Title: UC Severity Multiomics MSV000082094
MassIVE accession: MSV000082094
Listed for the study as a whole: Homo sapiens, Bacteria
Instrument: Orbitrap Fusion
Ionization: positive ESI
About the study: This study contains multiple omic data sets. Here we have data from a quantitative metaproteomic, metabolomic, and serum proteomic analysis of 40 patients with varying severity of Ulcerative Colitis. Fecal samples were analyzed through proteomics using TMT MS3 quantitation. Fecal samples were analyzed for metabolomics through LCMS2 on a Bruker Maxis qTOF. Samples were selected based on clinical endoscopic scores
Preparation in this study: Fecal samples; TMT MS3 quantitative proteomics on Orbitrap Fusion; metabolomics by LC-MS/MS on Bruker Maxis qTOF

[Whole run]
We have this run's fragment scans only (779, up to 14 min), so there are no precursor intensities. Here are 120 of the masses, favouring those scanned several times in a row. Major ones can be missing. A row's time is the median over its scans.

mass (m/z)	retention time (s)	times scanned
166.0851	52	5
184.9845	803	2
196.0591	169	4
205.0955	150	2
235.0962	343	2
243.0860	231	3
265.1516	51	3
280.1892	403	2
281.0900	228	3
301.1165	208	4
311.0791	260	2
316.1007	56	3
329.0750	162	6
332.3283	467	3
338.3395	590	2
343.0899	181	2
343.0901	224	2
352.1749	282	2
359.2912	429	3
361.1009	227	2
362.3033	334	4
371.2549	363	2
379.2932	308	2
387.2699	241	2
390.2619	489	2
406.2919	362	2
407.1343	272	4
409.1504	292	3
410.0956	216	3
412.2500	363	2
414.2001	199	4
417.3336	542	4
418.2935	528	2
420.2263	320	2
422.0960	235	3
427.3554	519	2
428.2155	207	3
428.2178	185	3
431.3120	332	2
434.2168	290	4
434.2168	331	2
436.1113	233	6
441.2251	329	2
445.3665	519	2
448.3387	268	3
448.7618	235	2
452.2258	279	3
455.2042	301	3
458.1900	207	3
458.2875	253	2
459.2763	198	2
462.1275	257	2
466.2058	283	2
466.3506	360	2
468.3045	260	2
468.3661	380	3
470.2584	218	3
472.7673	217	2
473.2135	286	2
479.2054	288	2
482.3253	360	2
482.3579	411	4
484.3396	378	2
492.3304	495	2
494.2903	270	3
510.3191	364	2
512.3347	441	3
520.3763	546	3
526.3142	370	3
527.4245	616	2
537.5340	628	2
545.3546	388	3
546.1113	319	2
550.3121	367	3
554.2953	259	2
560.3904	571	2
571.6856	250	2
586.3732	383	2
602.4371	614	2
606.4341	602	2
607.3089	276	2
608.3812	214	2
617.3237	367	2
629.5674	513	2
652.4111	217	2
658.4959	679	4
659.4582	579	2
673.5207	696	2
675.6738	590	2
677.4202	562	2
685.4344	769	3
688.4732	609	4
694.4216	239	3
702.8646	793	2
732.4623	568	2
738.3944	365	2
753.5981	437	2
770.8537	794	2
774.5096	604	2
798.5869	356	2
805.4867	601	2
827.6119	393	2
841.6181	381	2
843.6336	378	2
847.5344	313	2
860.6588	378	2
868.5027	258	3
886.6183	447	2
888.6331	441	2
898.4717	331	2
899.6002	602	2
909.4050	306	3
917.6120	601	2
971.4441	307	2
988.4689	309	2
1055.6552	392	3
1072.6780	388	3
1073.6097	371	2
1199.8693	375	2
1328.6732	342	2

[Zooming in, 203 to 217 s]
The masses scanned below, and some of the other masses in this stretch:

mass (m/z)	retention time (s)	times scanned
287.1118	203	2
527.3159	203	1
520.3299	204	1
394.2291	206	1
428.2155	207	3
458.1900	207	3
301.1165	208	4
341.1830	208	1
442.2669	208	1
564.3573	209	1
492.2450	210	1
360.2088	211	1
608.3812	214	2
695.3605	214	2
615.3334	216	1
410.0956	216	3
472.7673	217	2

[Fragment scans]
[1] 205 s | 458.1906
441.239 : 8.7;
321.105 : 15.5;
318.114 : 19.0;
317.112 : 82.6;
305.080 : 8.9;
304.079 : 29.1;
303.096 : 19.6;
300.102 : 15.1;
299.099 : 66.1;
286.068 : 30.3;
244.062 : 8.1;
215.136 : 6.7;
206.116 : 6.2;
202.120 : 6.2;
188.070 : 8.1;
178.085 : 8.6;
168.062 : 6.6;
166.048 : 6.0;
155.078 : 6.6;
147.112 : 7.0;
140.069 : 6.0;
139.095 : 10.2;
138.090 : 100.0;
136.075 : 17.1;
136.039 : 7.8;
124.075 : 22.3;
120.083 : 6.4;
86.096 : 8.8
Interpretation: Best ion formula, uncertain: C23H28N3O7+.
Assigned peaks: 86.096 C5H12N+; 124.075 C7H10NO+; 136.039 C7H6NO2+; 136.075 C8H10NO+; 138.090 C8H12NO+; 140.069 C7H10NO2+; 147.112 C6H15N2O2+; 166.048 C8H8NO3+; 168.062 C3H10N3O5+; 178.085 C10H12NO2+; 188.070 C11H10NO2+; 202.120 C13H16NO+; 206.116 C12H16NO2+; 286.068 C15H12NO5+; 299.099 C16H15N2O4+; 303.096 C15H15N2O5+; 304.079 C15H14NO6+; 317.112 C16H17N2O5+; 321.105 C15H17N2O6+

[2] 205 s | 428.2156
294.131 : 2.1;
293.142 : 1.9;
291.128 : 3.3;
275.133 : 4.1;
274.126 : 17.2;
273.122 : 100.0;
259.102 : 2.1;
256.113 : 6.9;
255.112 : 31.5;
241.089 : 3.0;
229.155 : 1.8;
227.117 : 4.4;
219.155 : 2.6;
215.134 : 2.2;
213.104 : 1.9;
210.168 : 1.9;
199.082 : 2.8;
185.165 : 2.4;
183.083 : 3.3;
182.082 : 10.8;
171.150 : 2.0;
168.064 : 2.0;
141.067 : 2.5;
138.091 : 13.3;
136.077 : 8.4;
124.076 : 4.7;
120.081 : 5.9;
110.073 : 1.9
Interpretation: Composition C23H30N3O5+; not identified further.
Assigned peaks: 120.081 C8H10N+; 124.076 C7H10NO+; 138.091 C8H12NO+; 182.082 C12H10N2+•; 227.117 C14H15N2O+; 255.112 C15H15N2O2+; 273.122 C15H17N2O3+

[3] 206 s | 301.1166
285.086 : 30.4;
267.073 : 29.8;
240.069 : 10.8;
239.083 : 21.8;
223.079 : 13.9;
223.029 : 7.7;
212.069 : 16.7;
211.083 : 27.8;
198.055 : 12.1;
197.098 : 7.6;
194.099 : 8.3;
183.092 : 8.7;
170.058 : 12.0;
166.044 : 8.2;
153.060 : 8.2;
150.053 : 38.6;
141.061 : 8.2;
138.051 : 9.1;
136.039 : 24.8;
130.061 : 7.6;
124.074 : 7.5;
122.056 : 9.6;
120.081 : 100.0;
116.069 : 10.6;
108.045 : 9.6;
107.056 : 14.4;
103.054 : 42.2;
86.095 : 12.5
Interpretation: Ion C16H17N2O4+, likely [M+H]+ of C16H16N2O4; structure open.
Assigned peaks: 103.054 C8H7+; 108.045 C6H6NO+; 116.069 C5H10NO2+; 120.081 C8H10N+; 136.039 C7H6NO2+; 150.053 C8H8NO2+; 170.058 C8H10O4+•; 198.055 C12H8NO2+; 211.083 C10H13NO4+•; 212.069 C13H10NO2+; 285.086 C15H13N2O4+

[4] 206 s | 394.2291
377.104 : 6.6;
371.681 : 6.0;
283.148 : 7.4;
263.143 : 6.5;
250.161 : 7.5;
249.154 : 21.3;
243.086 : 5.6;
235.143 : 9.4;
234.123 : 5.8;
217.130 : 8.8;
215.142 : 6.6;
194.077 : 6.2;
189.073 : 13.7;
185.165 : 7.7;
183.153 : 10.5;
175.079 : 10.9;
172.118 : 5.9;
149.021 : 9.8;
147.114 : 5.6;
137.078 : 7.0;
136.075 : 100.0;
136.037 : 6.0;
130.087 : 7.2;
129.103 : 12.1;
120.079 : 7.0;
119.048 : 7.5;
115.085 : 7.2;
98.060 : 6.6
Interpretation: Best ion formula, uncertain: C20H32N3O5+.
Assigned peaks: 98.060 C5H8NO+; 119.048 C8H7O+; 130.087 C6H12NO2+; 136.075 C8H10NO+; 185.165 C10H21N2O+; 194.077 C5H12N3O5+; 215.142 C15H19O+; 234.123 C12H16N3O2+; 235.143 C13H19N2O2+; 263.143 C19H19O+
Chance of each structure for C20H31N3O5 [M+H]+: Tyr-Leu-Val, CC(C)CC(NC(=O)C(N)Cc1ccc(O)cc1)C(=O)NC(C(=O)O)C(C)C (0.10); Tyr-Val-Leu, CC(C)CC(NC(=O)C(NC(=O)C(N)Cc1ccc(O)cc1)C(C)C)C(=O)O (0.06); Tyr-Val-Ile, CCC(C)C(NC(=O)C(NC(=O)C(N)Cc1ccc(O)cc1)C(C)C)C(=O)O (0.05); Tyr-Ile-Val, CCC(C)C(NC(=O)C(N)Cc1ccc(O)cc1)C(=O)NC(C(=O)O)C(C)C (0.03); other (0.76)

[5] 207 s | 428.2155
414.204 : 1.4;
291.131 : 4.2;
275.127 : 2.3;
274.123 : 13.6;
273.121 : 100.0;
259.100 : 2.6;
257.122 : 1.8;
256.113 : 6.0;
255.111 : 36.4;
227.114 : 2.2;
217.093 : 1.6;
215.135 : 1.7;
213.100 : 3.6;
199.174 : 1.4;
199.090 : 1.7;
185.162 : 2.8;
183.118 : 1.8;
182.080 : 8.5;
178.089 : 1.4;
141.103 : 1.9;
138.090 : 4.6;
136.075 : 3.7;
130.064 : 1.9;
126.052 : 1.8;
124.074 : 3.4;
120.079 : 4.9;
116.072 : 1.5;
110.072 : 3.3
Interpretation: Composition C23H30N3O5+; not identified further.
Assigned peaks: 138.090 C8H12NO+; 182.080 C9H12NO3+; 255.111 C15H15N2O2+; 273.121 C15H17N2O3+; 291.131 C15H19N2O4+

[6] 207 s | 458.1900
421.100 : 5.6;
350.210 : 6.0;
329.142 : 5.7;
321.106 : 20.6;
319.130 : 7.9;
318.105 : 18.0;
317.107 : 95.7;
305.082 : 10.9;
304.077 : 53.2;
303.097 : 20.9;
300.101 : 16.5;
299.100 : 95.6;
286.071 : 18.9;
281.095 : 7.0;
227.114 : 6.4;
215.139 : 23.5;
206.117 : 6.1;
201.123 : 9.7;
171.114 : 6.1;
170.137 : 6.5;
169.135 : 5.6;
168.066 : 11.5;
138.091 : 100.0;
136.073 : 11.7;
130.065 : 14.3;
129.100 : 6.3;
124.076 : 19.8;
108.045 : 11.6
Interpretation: Best ion formula, uncertain: C23H28N3O7+.
Assigned peaks: 108.045 C6H6NO+; 124.076 C7H10NO+; 130.065 C9H8N+; 138.091 C8H12NO+; 168.066 C8H10NO3+; 201.123 C9H17N2O3+; 206.117 C12H16NO2+; 215.139 C10H19N2O3+; 281.095 C21H13O+; 286.071 C15H12NO5+; 299.100 C16H15N2O4+; 303.097 C15H15N2O5+; 318.105 C15H16N3O5+; 319.130 C21H19O3+; 321.106 C15H17N2O6+

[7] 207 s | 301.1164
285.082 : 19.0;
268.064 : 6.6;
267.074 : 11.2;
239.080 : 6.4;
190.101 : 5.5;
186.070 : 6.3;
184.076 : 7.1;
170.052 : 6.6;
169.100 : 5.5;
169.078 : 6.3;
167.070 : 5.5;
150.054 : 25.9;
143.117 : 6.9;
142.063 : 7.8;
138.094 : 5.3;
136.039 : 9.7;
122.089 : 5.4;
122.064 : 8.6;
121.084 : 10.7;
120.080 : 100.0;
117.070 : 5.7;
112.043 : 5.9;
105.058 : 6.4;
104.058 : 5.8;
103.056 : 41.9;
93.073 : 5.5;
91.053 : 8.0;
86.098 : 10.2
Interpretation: Ion C16H17N2O4+, likely [M+H]+ of C16H16N2O4; structure open. A better scan would help confirm this.
Assigned peaks: 91.053 C7H7+; 117.070 C9H9+; 120.080 C8H10N+; 136.039 C7H6NO2+; 142.063 C10H8N+; 150.054 C8H8NO2+; 167.070 C9H11O3+; 169.100 C13H13+; 184.076 C12H10NO+; 239.080 C14H11N2O2+; 267.074 C15H11N2O3+

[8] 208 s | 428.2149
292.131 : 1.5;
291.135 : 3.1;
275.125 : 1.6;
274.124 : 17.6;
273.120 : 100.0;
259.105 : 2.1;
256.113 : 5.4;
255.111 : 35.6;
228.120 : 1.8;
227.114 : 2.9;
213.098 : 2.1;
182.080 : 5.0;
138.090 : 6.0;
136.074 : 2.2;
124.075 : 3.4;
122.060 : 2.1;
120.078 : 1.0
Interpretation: Composition C23H30N3O5+; not identified further.
Assigned peaks: 138.090 C8H12NO+; 182.080 C9H12NO3+; 255.111 C15H15N2O2+; 273.120 C15H17N2O3+

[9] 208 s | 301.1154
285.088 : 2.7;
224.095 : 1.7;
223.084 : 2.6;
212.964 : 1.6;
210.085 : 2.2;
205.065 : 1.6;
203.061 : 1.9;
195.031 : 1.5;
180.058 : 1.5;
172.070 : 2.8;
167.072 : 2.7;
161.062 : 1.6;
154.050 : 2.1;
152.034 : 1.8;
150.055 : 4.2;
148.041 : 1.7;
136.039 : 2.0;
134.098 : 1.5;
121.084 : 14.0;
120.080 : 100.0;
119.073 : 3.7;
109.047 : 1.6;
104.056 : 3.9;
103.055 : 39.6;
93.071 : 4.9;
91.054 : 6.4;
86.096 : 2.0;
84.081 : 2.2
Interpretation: Ion C16H17N2O4+, likely [M+H]+ of C16H16N2O4; structure open. Likely class: Carboxylic acids and derivatives.
Assigned peaks: 91.054 C7H7+; 103.055 C8H7+; 120.080 C8H10N+; 150.055 C8H8NO2+
Chance of each structure for C16H16N2O4 [M+H]+: NC(Cc1ccccc1)C(=O)Nc1ccc(O)c(C(=O)O)c1 (in silico) (0.23); other (0.77)

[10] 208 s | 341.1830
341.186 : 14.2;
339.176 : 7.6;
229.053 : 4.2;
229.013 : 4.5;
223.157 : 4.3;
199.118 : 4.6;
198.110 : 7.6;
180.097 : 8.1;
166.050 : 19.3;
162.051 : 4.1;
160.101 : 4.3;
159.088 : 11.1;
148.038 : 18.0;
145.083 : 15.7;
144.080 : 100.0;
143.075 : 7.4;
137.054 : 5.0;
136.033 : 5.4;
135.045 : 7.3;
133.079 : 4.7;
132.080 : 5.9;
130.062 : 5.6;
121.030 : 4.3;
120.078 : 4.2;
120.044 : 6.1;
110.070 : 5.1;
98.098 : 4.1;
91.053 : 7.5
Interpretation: [M+H]+ of C20H24N2O3; a weak lead is Yohimbic Acid, O=C(O)C1C(O)CCC2CN3CCc4c([nH]c5ccccc45)C3CC21 or something close to it. Likely class: Indoles and derivatives.
Assigned peaks: 91.053 C7H7+; 120.044 C7H6NO+; 132.080 C9H10N+; 144.080 C10H10N+; 148.038 C8H6NO2+; 166.050 C8H8NO3+; 341.186 C20H25N2O3+ precursor
Chance of each structure for C20H24N2O3 [M+H]+: Yohimbic Acid, O=C(O)C1C(O)CCC2CN3CCc4c([nH]c5ccccc45)C3CC21 (0.38); O=C(O)C1CCCC2CN3CCc4c([nH]c5ccccc45)C3C(O)C21 (0.04); other (0.58)

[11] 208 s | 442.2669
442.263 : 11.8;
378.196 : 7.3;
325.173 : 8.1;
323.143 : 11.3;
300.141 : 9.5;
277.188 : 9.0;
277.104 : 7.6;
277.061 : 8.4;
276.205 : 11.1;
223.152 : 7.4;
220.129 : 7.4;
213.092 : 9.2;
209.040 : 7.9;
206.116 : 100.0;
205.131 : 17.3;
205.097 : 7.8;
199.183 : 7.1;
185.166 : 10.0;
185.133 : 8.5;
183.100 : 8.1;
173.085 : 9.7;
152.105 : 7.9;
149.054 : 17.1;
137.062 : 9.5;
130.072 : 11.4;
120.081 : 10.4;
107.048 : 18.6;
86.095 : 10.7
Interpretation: Ion C25H36N3O4+, likely [M+H]+ of C25H35N3O4; structure open. Likely class: Phenols. A better scan would help confirm this.
Assigned peaks: 86.095 C5H12N+; 107.048 C7H7O+; 120.081 C8H10N+; 149.054 C4H9N2O4+; 152.105 C9H14NO+; 183.100 C10H15O3+; 205.097 C11H13N2O2+; 206.116 C12H16NO2+; 220.129 C8H18N3O4+; 276.205 C16H26N3O+; 277.188 C16H25N2O2+; 442.263 C25H36N3O4+ precursor
Chance of each structure for C25H35N3O4 [M+H]+: NCCCCN(CCCNC(=O)CCc1ccc(O)cc1)C(=O)CCc1ccc(O)cc1 (in silico) (0.11); O=C(CCc1ccc(O)cc1)NCCCCNCCCNC(=O)CCc1ccc(O)cc1 (in silico) (0.04); other (0.85)

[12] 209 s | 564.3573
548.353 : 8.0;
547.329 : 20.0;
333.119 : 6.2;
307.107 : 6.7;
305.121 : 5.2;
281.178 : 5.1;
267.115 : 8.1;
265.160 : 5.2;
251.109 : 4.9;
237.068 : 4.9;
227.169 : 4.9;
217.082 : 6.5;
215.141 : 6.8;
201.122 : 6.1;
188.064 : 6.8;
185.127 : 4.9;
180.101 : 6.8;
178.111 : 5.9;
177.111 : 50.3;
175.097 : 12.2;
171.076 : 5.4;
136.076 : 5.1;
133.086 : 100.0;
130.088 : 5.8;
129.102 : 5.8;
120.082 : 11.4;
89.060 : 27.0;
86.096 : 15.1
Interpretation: [M+NH4]+ of C24H50O13, probably dodecaethylene glycol, OCCOCCOCCOCCOCCOCCOCCOCCOCCOCCOCCOCCO. Likely class: Organooxygen compounds.
Assigned peaks: 89.060 C4H9O2+ (piece *CCOCCO); 133.086 C6H13O3+ (piece *CCOCCOCCO); 175.097 C11H13NO+•; 177.111 C8H17O4+ (piece *CCOCCOCCOCCO); 180.101 C10H14NO2+; 215.141 C15H19O+; 305.121 C13H21O8+; 547.329 C24H51O13+
Chance of each structure for C24H50O13 [M+NH4]+: dodecaethylene glycol, OCCOCCOCCOCCOCCOCCOCCOCCOCCOCCOCCOCCO (0.81); other (0.19)

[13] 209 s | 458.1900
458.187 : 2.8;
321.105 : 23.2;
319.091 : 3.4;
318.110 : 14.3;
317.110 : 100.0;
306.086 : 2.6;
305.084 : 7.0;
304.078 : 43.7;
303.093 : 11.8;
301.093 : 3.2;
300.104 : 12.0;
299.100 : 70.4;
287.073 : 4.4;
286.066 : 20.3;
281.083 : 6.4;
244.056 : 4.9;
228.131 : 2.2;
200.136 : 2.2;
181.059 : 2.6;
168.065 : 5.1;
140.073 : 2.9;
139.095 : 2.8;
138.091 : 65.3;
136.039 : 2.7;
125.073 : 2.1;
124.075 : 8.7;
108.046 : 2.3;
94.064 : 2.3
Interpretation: Best ion formula, uncertain: C23H28N3O7+.
Assigned peaks: 124.075 C7H10NO+; 138.091 C8H12NO+; 168.065 C8H10NO3+; 244.056 C8H10N3O6+; 286.066 C10H12N3O7+; 299.100 C16H15N2O4+; 304.078 C15H14NO6+; 317.110 C16H17N2O5+; 318.110 C20H16NO3+; 321.105 C15H17N2O6+; 458.187 C23H28N3O7+ precursor

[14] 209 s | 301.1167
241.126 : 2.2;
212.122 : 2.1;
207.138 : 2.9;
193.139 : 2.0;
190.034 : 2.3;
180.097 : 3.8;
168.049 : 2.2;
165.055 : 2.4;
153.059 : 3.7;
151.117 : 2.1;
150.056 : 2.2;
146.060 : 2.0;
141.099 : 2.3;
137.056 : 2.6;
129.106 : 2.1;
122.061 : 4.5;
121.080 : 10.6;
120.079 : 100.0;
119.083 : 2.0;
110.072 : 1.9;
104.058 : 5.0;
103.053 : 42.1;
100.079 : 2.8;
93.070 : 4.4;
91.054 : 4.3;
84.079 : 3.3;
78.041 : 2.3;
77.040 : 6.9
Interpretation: Best ion formula, uncertain: C16H17N2O4+.
Assigned peaks: 91.054 C7H7+; 93.070 C7H9+; 103.053 C8H7+; 120.079 C8H10N+
Chance of each structure for C16H16N2O4 [M+H]+: NC(Cc1ccccc1)C(=O)Nc1ccc(O)c(C(=O)O)c1 (in silico) (0.15); other (0.85)

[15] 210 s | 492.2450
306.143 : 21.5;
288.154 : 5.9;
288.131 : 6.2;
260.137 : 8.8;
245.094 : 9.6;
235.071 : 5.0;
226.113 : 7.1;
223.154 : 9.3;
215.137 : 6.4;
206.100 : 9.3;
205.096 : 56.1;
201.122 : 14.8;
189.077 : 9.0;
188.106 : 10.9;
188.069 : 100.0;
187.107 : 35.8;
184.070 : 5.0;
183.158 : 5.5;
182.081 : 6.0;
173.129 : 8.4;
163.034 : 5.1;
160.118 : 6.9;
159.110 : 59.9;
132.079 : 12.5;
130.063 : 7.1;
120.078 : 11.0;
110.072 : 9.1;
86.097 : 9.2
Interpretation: Ion C23H34N5O7+, likely [M+H]+ of C23H33N5O7; structure open.
Assigned peaks: 86.097 C5H12N+; 132.079 C9H10N+; 160.118 C5H14N5O+; 163.034 C4H7N2O5+; 182.081 C9H12NO3+; 183.158 C9H19N4+; 184.070 C7H10N3O3+; 187.107 C8H15N2O3+; 188.069 C11H10NO2+; 188.106 C12H14NO+; 189.077 C9H9N4O+; 201.122 C9H17N2O3+; 205.096 C11H13N2O2+; 215.137 C10H19N2O3+; 226.113 C5H16N5O5+; 235.071 C11H11N2O4+; 245.094 C18H13O+; 260.137 C14H18N3O2+; 288.154 C12H22N3O5+; 306.143 C15H20N3O4+
Chance of each structure for C23H33N5O7 [M+H]+: CC(C)C(NC(=O)C(N)CO)C(=O)NC(C(=O)NC(Cc1c[nH]c2ccccc12)C(=O)O)C(C)O (in silico) (0.21); other (0.79)

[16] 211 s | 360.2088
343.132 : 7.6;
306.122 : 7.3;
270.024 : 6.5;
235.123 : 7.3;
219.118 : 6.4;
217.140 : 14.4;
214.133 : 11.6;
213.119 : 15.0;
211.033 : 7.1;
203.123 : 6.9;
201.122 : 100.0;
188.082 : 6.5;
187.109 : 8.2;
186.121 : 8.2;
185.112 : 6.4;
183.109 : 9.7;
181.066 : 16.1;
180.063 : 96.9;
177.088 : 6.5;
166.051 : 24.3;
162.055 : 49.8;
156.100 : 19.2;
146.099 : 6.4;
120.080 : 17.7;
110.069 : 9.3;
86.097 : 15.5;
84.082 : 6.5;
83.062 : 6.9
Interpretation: Fragments with one fitting formula: 120.080 C8H10N+. Possible markers: 120.080 (phenylalanine immonium).

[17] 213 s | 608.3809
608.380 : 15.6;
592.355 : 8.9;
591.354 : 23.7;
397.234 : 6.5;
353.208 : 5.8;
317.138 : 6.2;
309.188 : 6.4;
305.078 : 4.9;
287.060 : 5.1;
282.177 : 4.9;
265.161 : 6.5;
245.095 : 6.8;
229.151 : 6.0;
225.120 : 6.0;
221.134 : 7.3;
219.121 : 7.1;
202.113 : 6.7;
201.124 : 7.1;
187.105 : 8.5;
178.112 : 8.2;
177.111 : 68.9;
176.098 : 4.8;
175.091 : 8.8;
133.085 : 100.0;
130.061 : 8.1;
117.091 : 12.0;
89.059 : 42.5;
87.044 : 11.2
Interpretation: [M+NH4]+ of C26H54O14, probably HO-PEG13-OH, OCCOCCOCCOCCOCCOCCOCCOCCOCCOCCOCCOCCOCCO. Likely class: Organooxygen compounds.
Assigned peaks: 87.044 C4H7O2+; 89.059 C4H9O2+ (piece *CCOCCO); 117.091 C6H13O2+; 133.085 C6H13O3+ (piece *CCOCCOCCO); 177.111 C8H17O4+ (piece *CCOCCOCCOCCO); 219.121 C10H19O5+; 245.095 C18H13O+; 265.161 C12H25O6+ (piece *CCOCCOCCOCCOCCOCCO); 287.060 C8H15O11+; 309.188 C14H29O7+ (piece *CCOCCOCCOCCOCCOCCOCCO); 317.138 C18H21O5+; 591.354 C26H55O14+; 608.380 C26H58NO14+ precursor
Chance of each structure for C26H54O14 [M+NH4]+: HO-PEG13-OH, OCCOCCOCCOCCOCCOCCOCCOCCOCCOCCOCCOCCOCCO (0.78); other (0.22)

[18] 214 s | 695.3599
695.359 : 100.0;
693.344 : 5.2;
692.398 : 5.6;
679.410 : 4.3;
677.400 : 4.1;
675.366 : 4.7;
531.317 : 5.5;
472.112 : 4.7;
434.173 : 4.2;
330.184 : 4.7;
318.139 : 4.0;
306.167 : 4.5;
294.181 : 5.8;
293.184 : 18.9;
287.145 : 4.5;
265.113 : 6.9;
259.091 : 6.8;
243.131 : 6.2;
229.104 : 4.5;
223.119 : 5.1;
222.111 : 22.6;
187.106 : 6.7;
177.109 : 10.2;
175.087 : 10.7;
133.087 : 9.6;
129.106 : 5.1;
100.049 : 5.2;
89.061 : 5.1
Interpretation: Ion C37H51N4O9+, likely [M+H]+ of C37H50N4O9; structure open. A better scan would help confirm this.
Assigned peaks: 100.049 C3H6N3O+; 175.087 C10H11N2O+; 187.106 C8H15N2O3+; 222.111 C12H16NO3+; 223.119 C10H15N4O2+; 229.104 C9H15N3O4+•; 259.091 C10H15N2O6+; 265.113 C8H17N4O6+; 287.145 C9H23N2O8+; 293.184 C16H25N2O3+; 294.181 C15H24N3O3+; 434.173 C26H26O6+•; 695.359 C37H51N4O9+ precursor
Chance of each structure for C37H50N4O9 [M+H]+: O=C(CCc1ccc(O)c(O)c1)NCCCNCCCCN(CCCNC(=O)CCc1ccc(O)c(O)c1)C(=O)CCc1ccc(O)c(O)c1 (in silico) (0.08); NCCCN(CCCCN(CCCNC(=O)CCc1ccc(O)c(O)c1)C(=O)CCc1ccc(O)c(O)c1)C(=O)CCc1ccc(O)c(O)c1 (0.03); other (0.89)

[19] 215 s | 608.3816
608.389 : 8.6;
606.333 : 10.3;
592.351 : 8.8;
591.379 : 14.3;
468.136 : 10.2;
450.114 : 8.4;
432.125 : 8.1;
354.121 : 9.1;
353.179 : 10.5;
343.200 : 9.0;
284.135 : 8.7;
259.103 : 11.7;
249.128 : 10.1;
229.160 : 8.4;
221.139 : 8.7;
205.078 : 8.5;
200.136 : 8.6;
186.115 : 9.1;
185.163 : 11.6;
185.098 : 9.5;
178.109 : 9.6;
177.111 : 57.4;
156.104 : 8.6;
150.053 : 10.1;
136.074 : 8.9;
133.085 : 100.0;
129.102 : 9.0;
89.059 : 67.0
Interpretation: [M+NH4]+ of C26H54O14, probably HO-PEG13-OH, OCCOCCOCCOCCOCCOCCOCCOCCOCCOCCOCCOCCOCCO. Likely class: Organooxygen compounds.
Assigned peaks: 89.059 C4H9O2+ (piece *CCOCCO); 133.085 C6H13O3+ (piece *CCOCCOCCO); 177.111 C8H17O4+ (piece *CCOCCOCCOCCO); 221.139 C10H21O5+ (piece *CCOCCOCCOCCOCCO); 259.103 C8H19O9+; 284.135 C10H22NO8+; 592.351 C25H54NO14+; 608.389 C26H58NO14+ precursor
Chance of each structure for C26H54O14 [M+NH4]+: HO-PEG13-OH, OCCOCCOCCOCCOCCOCCOCCOCCOCCOCCOCCOCCOCCO (0.85); other (0.15)

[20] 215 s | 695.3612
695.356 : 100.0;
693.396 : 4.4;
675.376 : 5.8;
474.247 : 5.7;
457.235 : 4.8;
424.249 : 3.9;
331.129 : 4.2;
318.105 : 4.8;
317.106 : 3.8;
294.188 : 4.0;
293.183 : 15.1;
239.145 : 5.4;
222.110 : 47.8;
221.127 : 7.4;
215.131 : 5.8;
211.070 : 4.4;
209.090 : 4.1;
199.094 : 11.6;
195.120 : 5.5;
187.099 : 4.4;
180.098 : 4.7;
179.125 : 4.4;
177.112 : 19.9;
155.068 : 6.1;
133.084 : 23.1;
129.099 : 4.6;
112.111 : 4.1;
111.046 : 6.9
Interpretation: Ion C37H51N4O9+, likely [M+H]+ of C37H50N4O9; structure open. Likely class: Phenols.
Assigned peaks: 112.111 C7H14N+; 155.068 C6H9N3O2+•; 209.090 C10H13N2O3+; 211.070 C9H11N2O4+; 221.127 C12H17N2O2+; 474.247 C26H36NO7+; 695.356 C37H51N4O9+ precursor
Chance of each structure for C37H50N4O9 [M+H]+: O=C(CCc1ccc(O)c(O)c1)NCCCNCCCCN(CCCNC(=O)CCc1ccc(O)c(O)c1)C(=O)CCc1ccc(O)c(O)c1 (in silico) (0.13); NCCCN(CCCCN(CCCNC(=O)CCc1ccc(O)c(O)c1)C(=O)CCc1ccc(O)c(O)c1)C(=O)CCc1ccc(O)c(O)c1 (0.05); other (0.82)

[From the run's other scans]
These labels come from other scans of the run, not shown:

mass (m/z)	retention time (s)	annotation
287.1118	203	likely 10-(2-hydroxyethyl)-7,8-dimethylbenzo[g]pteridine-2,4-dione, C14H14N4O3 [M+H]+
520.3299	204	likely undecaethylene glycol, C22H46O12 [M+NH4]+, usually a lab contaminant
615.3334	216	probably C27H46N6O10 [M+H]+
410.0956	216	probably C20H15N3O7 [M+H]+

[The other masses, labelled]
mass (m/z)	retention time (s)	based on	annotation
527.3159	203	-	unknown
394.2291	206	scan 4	tentatively C20H32N3O5+
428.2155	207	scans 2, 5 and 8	C23H30N3O5+
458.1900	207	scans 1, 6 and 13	tentatively C23H28N3O7+
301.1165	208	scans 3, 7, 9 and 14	probably C16H16N2O4 [M+H]+
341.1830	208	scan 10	tentatively Yohimbic Acid or an isomer, C20H24N2O3 [M+H]+
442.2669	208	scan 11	probably C25H35N3O4 [M+H]+
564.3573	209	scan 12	likely dodecaethylene glycol, C24H50O13 [M+NH4]+, usually a lab contaminant
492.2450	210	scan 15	probably C23H33N5O7 [M+H]+
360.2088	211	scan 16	unknown
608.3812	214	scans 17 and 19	likely HO-PEG13-OH, C26H54O14 [M+NH4]+, usually a lab contaminant
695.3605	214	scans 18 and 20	probably C37H50N4O9 [M+H]+
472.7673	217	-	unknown